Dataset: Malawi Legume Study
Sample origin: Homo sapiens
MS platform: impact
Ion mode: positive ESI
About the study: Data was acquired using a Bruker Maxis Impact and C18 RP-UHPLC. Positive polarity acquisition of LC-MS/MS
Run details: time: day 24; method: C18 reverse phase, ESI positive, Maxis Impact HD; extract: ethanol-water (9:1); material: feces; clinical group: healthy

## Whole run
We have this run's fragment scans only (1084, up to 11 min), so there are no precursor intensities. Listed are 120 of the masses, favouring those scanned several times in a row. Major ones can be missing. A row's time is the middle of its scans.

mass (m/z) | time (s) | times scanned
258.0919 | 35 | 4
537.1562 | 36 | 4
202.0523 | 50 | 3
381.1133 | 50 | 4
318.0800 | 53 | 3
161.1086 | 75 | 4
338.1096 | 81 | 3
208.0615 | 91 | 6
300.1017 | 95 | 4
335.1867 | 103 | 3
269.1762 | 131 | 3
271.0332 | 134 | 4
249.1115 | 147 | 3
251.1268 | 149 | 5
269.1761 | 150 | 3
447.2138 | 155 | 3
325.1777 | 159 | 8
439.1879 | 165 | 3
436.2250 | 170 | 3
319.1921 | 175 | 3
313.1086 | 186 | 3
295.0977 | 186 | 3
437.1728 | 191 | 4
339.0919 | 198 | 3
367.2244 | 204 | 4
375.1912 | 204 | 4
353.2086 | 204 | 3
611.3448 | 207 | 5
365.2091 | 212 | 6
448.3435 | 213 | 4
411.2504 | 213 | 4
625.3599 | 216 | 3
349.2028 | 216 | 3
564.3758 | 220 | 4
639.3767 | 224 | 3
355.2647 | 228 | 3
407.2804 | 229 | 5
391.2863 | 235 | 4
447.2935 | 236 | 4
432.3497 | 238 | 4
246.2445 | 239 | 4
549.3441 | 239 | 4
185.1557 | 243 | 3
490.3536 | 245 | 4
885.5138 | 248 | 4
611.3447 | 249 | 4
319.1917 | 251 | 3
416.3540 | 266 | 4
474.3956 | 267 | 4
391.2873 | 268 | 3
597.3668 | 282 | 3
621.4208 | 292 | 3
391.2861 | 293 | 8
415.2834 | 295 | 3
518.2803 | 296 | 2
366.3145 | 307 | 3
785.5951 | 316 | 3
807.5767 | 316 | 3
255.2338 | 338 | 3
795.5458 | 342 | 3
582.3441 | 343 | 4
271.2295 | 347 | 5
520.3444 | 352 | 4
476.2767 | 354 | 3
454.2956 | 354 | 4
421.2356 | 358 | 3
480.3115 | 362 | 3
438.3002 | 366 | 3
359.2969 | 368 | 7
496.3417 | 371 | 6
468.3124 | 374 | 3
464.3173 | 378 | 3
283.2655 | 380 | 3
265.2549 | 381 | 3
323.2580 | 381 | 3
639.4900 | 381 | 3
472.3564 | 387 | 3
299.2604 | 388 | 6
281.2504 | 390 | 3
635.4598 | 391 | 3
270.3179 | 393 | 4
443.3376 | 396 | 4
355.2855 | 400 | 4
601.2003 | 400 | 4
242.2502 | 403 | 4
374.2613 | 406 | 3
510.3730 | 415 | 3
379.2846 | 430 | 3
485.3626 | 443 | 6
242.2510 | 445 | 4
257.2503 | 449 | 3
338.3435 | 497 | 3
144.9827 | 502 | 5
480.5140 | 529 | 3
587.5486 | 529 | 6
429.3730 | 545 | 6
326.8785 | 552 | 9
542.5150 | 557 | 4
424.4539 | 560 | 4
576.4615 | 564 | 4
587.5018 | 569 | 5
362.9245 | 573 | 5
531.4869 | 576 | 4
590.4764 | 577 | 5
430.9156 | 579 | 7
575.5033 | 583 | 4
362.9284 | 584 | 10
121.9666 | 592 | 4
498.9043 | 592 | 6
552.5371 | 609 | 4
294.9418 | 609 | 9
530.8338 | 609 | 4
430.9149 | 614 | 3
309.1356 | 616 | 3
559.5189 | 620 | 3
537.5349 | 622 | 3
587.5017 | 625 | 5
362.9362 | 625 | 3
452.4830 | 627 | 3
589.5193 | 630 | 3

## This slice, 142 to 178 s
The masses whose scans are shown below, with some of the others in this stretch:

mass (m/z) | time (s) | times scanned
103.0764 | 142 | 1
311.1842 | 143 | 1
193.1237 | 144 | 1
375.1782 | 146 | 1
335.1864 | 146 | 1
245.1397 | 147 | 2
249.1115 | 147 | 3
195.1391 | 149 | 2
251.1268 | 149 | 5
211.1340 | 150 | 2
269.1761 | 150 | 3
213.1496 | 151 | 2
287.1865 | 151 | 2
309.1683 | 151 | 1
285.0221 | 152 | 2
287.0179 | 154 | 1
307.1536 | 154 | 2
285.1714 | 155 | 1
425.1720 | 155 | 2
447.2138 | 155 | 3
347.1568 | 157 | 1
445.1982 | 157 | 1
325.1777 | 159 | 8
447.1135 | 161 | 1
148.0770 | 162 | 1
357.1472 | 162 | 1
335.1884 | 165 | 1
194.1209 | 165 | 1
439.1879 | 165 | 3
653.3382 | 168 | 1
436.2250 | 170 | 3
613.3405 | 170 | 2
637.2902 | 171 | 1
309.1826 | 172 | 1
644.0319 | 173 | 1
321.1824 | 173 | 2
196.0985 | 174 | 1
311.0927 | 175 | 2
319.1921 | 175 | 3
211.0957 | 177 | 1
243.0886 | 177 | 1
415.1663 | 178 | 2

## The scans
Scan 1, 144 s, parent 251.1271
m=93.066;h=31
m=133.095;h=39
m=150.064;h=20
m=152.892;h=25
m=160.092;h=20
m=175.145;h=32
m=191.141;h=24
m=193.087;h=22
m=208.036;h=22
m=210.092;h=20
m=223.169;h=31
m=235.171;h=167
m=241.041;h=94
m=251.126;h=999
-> Tentative composition C12H20NaO4+. This scan alone may not settle the call.

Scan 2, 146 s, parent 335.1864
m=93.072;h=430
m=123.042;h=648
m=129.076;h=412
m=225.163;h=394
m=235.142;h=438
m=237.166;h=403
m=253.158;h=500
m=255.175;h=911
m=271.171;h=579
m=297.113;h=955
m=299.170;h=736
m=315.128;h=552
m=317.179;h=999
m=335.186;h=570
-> Neutral losses: CH2O2 + H2O to 271.171.

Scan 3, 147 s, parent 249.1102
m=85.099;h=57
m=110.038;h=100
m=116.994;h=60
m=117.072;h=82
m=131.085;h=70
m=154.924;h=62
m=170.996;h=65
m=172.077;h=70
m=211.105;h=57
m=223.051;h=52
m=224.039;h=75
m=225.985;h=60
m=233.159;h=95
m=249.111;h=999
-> Tentative composition C12H18NaO4+. This scan alone may not settle the call.

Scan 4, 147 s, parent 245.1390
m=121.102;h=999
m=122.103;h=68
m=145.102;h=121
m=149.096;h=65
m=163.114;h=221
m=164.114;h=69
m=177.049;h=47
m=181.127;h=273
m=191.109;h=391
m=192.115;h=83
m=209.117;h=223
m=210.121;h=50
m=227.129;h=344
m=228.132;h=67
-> Tentative composition C12H21O5+. Another ion of the same compound would help confirm this.
Annotated peaks:
- m/z 227.129 C12H19O4+ (H2O lost)
- m/z 209.117 C12H17O3+ (2 H2O lost)
- m/z 149.096 C10H13O+
- m/z 145.102 C11H13+
- m/z 121.102 C9H13+

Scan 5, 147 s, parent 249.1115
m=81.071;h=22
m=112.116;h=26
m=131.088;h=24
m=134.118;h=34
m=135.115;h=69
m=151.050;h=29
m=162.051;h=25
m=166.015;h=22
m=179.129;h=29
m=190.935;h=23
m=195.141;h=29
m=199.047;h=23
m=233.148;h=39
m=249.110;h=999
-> Tentative composition C12H18NaO4+. This scan alone may not settle the call.

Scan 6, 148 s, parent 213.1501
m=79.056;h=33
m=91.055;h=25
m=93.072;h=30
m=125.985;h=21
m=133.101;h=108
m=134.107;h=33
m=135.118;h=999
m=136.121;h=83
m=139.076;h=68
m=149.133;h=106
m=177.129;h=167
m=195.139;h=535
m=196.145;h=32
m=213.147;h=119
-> The ion is C12H21O3+. This scan alone may not settle the call.

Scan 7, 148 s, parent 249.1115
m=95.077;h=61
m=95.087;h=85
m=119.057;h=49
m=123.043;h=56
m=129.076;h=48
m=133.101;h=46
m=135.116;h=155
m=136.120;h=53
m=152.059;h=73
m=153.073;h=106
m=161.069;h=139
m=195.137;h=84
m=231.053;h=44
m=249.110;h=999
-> Tentative composition C12H18NaO4+. This scan alone may not settle the call.

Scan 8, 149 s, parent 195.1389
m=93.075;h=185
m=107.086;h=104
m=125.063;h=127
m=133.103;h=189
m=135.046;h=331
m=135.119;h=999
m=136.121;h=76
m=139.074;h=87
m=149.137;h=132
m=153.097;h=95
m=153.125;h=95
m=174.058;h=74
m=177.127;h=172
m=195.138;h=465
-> The ion is C12H19O2+. This scan alone may not settle the call. Much of the strong signal is not assigned to this ion.

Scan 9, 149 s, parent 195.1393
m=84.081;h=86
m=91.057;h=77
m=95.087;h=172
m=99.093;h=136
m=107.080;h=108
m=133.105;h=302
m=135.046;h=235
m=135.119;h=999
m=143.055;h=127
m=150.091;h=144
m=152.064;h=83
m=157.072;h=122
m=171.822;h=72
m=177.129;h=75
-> Tentative composition C12H19O2+. Much of the strong signal is not assigned to this ion.

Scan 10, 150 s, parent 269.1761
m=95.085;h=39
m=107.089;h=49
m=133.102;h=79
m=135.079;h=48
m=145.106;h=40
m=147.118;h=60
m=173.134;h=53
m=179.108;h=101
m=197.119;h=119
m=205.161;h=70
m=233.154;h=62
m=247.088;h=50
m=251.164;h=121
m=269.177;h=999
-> Neutral losses: H2O to 251.164, 2 H2O to 233.154, CH2O2 + H2O to 205.161. By mass alone: 147.118 C11H15+, 133.102 C10H13+.

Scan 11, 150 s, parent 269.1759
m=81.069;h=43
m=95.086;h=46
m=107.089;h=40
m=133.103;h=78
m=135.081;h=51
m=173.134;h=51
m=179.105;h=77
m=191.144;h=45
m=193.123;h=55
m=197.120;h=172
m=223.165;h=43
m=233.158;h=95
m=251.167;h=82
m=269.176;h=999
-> The ion is C15H25O4+. This scan alone may not settle the call.

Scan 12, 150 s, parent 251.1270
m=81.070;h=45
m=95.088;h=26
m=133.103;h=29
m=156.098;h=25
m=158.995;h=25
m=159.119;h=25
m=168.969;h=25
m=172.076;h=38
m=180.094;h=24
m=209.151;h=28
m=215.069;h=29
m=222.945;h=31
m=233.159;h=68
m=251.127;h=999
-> Tentative composition C12H20NaO4+. This scan alone may not settle the call.

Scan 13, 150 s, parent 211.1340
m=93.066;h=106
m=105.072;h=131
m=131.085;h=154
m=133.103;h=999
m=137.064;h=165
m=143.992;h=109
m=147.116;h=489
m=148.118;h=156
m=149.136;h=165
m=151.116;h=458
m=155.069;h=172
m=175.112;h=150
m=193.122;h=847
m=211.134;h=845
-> The ion is C12H19O3+.
Possible structures for C12H18O3 [M+H]+ (probability):
- Jasmonic acid, CCC=CCC1C(=O)CCC1CC(=O)O, p=10%
- Botryosphaerinone, CCC=CCC1CC(=O)CC1CC(=O)O, p=4%
- none of these, p=86%
Annotated peaks:
- m/z 211.134 C12H19O3+ precursor
- m/z 193.122 C12H17O2+ (H2O lost)
- m/z 175.112 C12H15O+ (2 H2O lost)
- m/z 155.069 C8H11O3+ (C4H8 lost)
- m/z 147.116 C11H15+ (CH2O2 + H2O lost)
- m/z 133.103 C10H13+ (C2H6O3 lost)
- m/z 131.085 C10H11+

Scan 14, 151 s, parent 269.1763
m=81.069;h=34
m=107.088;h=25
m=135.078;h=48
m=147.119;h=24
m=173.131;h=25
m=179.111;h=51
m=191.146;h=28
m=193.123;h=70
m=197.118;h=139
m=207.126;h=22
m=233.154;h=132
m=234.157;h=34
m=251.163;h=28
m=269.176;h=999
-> Likely formula C15H24O4 ([M+H]+, ion C15H25O4+).
Annotated peaks:
- m/z 269.176 C15H25O4+ precursor
- m/z 251.163 C15H23O3+ (H2O lost)
- m/z 233.154 C15H21O2+ (2 H2O lost)
- m/z 197.118 C11H17O3+ (C4H8O lost)
- m/z 193.123 C12H17O2+ (C3H8O2 lost)
- m/z 173.131 C13H17+
- m/z 81.069 C6H9+

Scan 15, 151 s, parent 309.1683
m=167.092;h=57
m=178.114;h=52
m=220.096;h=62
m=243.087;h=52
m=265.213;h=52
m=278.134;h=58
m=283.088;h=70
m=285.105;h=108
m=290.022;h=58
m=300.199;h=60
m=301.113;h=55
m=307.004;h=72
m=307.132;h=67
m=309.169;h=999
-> The ion is C15H26NaO5+. Another ion of the same compound would help confirm this.

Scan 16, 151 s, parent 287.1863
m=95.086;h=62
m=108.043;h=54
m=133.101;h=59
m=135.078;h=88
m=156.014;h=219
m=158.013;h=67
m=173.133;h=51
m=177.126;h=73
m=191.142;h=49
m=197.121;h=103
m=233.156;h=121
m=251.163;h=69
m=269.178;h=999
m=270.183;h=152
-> Tentative composition C15H27O5+. Another ion of the same compound would help confirm this.

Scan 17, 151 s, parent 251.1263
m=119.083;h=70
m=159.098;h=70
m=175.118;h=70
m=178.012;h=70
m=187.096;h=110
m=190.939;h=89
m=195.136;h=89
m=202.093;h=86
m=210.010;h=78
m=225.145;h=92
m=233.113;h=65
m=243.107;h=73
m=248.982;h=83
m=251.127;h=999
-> Tentative composition C14H19O4+. The call may need more than this one scan.

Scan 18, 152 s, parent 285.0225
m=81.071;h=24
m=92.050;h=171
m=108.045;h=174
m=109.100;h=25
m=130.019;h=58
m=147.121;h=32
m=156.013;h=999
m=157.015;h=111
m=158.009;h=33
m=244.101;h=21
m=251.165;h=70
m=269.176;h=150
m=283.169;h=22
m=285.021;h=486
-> [M+H]+ of C10H9ClN4O2S, probably Sulfachloropyridazine, Nc1ccc(S(=O)(=O)Nc2ccc(Cl)nn2)cc1.

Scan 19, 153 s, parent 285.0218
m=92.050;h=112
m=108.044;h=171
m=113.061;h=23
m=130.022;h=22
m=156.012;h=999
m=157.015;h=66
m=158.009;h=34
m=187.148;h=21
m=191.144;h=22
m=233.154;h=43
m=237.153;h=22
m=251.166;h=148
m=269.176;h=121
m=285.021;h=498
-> Tentatively Sulfaclozine, Nc1ccc(S(=O)(=O)Nc2cncc(Cl)n2)cc1 (C10H9ClN4O2S, [M+H]+). Likely class: Benzene and substituted derivatives.
Possible structures for C10H9ClN4O2S [M+H]+ (probability):
- Sulfaclozine, Nc1ccc(S(=O)(=O)Nc2cncc(Cl)n2)cc1, p=58%
- Sulfachloropyridazine, Nc1ccc(S(=O)(=O)Nc2ccc(Cl)nn2)cc1, p=36%
- sulfachlorpyrazine, Nc1ccc(S(=O)(=O)Nc2cnc(Cl)cn2)cc1, p=3%
- none of these, p=3%
Annotated peaks:
- m/z 285.021 C10H10ClN4O2S+ precursor
- m/z 156.012 C6H6NO2S+
- m/z 108.044 C6H6NO+
- m/z 92.050 C6H6N+

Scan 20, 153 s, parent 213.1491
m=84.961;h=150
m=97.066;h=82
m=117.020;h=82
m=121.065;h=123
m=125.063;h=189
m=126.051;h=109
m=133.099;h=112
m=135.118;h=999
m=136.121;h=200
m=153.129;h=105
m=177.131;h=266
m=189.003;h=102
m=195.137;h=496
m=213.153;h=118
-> Likely formula C12H20O3 ([M+H]+, ion C12H21O3+).
Possible structures for C12H20O3 [M+H]+ (probability):
- Dihydrojasmonic Acid, CCCCCC1C(=O)CCC1CC(=O)O, p=26%
- cucurbic acid, CCC=CCC1C(O)CCC1CC(=O)O, p=3%
- (2-hydroxy-2-methyl-5-prop-1-en-2-ylcyclohexyl) acetate, C=C(C)C1CCC(C)(O)C(OC(C)=O)C1, p=3%
- none of these, p=68%
Annotated peaks:
- m/z 195.137 C12H19O2+ (H2O lost)
- m/z 153.129 C10H17O+ (C2H4O2 lost)
- m/z 135.118 C10H15+ (C2H6O3 lost)
- m/z 97.066 C6H9O+

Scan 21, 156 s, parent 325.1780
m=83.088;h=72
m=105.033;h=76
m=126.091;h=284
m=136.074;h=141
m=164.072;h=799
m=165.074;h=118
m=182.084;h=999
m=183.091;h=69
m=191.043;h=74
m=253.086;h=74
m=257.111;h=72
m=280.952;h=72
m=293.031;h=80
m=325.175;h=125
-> Tentative composition C16H25N2O5+. This scan alone may not settle the call.

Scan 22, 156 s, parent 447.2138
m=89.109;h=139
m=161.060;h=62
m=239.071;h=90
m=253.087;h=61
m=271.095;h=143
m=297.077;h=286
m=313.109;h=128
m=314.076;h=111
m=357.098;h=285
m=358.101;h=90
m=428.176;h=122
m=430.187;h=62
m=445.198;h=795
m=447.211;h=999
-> No confident match or formula.

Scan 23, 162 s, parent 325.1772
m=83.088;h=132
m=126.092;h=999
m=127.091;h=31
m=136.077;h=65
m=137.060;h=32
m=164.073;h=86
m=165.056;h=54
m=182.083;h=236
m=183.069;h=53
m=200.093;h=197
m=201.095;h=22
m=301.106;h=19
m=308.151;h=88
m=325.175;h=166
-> Tentative composition C16H25N2O5+.
Annotated peaks:
- m/z 325.175 C16H25N2O5+ precursor
- m/z 308.151 C16H22NO5+ (NH3 lost)
- m/z 200.093 C9H14NO4+
- m/z 165.056 C9H9O3+
- m/z 136.077 C8H10NO+
- m/z 126.092 C7H12NO+

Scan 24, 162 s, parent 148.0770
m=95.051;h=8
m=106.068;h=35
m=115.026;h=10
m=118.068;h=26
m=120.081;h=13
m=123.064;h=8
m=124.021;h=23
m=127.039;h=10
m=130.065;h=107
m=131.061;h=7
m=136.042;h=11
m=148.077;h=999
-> Tentative composition C9H10NO+. This scan alone may not settle the call.
Possible structures for C9H9NO [M+H]+ (probability):
- O=C1CCc2ccccc2N1, p=31%
- none of these, p=69%
Annotated peaks:
- m/z 148.077 C9H10NO+ precursor
- m/z 130.065 C9H8N+ (H2O lost)
- m/z 120.081 C8H10N+ (CO lost)

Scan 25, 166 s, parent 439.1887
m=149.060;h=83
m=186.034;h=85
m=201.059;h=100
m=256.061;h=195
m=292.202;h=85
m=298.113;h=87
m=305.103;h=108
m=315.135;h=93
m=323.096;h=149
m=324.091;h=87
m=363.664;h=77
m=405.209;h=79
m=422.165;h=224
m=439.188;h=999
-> Tentative composition C24H27N2O6+. This scan alone may not settle the call.

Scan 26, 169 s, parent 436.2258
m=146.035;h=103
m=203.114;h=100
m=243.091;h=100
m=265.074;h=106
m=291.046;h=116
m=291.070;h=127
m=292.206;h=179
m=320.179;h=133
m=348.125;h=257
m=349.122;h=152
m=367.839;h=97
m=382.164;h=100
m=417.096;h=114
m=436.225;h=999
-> Tentative composition C25H30N3O4+. This scan alone may not settle the call.

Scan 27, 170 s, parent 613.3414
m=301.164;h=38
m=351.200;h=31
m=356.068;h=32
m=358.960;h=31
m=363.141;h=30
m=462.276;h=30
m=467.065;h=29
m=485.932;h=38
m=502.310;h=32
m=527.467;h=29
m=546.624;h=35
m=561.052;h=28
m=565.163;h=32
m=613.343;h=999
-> Tentative composition C26H54NaO14+. Another ion of the same compound would help confirm this.

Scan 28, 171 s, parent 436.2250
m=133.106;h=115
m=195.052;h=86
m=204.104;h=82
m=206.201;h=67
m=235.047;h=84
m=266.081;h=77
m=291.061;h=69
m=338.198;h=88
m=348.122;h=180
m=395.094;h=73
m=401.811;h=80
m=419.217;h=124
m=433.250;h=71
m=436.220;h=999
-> Tentative composition C25H30N3O4+. This scan alone may not settle the call.

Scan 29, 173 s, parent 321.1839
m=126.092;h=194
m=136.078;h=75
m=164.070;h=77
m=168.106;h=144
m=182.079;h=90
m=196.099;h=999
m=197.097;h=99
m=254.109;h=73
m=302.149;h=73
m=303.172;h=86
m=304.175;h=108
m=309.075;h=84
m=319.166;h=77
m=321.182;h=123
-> Tentative composition C17H25N2O4+. This scan alone may not settle the call. Much of the strong signal is not assigned to this ion.

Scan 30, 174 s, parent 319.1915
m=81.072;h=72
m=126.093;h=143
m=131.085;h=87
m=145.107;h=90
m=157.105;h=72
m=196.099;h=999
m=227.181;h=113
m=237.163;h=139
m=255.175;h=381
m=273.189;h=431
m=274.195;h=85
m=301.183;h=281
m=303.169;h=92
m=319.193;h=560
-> Tentative composition C19H27O4+.

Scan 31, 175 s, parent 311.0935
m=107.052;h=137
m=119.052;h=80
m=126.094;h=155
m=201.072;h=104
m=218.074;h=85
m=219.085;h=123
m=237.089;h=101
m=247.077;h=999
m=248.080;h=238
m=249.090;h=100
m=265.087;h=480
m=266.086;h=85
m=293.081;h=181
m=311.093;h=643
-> Tentative composition C18H15O5+.
Annotated peaks:
- m/z 311.093 C18H15O5+ precursor
- m/z 293.081 C18H13O4+ (H2O lost)
- m/z 265.087 C17H13O3+ (CH2O2 lost)
- m/z 249.090 C17H13O2+ (CH2O3 lost)
- m/z 247.077 C17H11O2+ (CH2O2 + H2O lost)
- m/z 237.089 C16H13O2+ (C2H2O3 lost)

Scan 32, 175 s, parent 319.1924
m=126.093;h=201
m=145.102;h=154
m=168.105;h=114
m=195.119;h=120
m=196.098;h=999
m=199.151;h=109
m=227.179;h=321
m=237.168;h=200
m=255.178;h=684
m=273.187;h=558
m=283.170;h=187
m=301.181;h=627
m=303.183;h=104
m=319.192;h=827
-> Tentative composition C19H27O4+.

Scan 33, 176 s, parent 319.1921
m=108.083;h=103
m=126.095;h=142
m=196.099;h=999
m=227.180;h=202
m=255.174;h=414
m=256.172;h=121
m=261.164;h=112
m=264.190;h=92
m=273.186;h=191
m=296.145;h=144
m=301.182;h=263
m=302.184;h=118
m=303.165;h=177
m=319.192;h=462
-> Tentative composition C19H27O4+. Much of the strong signal is not assigned to this ion.

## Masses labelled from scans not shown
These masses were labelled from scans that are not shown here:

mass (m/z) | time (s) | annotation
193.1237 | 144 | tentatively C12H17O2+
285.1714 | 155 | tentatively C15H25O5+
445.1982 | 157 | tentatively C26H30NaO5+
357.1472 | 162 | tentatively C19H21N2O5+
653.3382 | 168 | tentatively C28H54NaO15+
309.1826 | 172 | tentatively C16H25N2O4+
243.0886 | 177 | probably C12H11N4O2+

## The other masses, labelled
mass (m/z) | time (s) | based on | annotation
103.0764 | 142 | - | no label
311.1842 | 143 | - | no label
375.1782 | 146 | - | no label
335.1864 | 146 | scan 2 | no label
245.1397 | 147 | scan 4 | tentatively C12H21O5+
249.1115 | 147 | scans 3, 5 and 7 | tentatively C12H18NaO4+
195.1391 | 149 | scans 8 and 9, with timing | probably [M+H-H2O]+ of the molecule that gives 213.1496 (C12H20O3)
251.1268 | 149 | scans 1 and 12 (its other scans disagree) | tentatively C12H20NaO4+
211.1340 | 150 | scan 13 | C12H19O3+
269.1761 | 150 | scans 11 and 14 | probably C15H24O4 [M+H]+
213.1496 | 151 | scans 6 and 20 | probably C12H20O3 [M+H]+
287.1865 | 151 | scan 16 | tentatively C15H27O5+
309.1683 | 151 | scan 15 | probably C15H26NaO5+
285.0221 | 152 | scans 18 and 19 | likely Sulfachloropyridazine, C10H9ClN4O2S [M+H]+, often an added standard
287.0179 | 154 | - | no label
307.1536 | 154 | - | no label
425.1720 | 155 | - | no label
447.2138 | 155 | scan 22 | no label
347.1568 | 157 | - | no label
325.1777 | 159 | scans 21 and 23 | tentatively C16H25N2O5+
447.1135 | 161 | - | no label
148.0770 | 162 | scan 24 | tentatively C9H10NO+
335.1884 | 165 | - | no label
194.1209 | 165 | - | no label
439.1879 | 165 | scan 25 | tentatively C24H27N2O6+
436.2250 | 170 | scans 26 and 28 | tentatively C25H30N3O4+
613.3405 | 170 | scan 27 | tentatively C26H54NaO14+
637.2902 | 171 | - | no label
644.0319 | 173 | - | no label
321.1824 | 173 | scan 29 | tentatively C17H25N2O4+ (the spectrum may be mixed)
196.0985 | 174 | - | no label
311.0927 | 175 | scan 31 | tentatively C18H15O5+
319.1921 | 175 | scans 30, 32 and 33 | tentatively C19H27O4+
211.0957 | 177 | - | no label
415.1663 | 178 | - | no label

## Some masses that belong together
- At 151 s, 2 masses probably come from one molecule, C12H20O3: 213.1496 [M+H]+ and 195.1391 [M+H-H2O]+.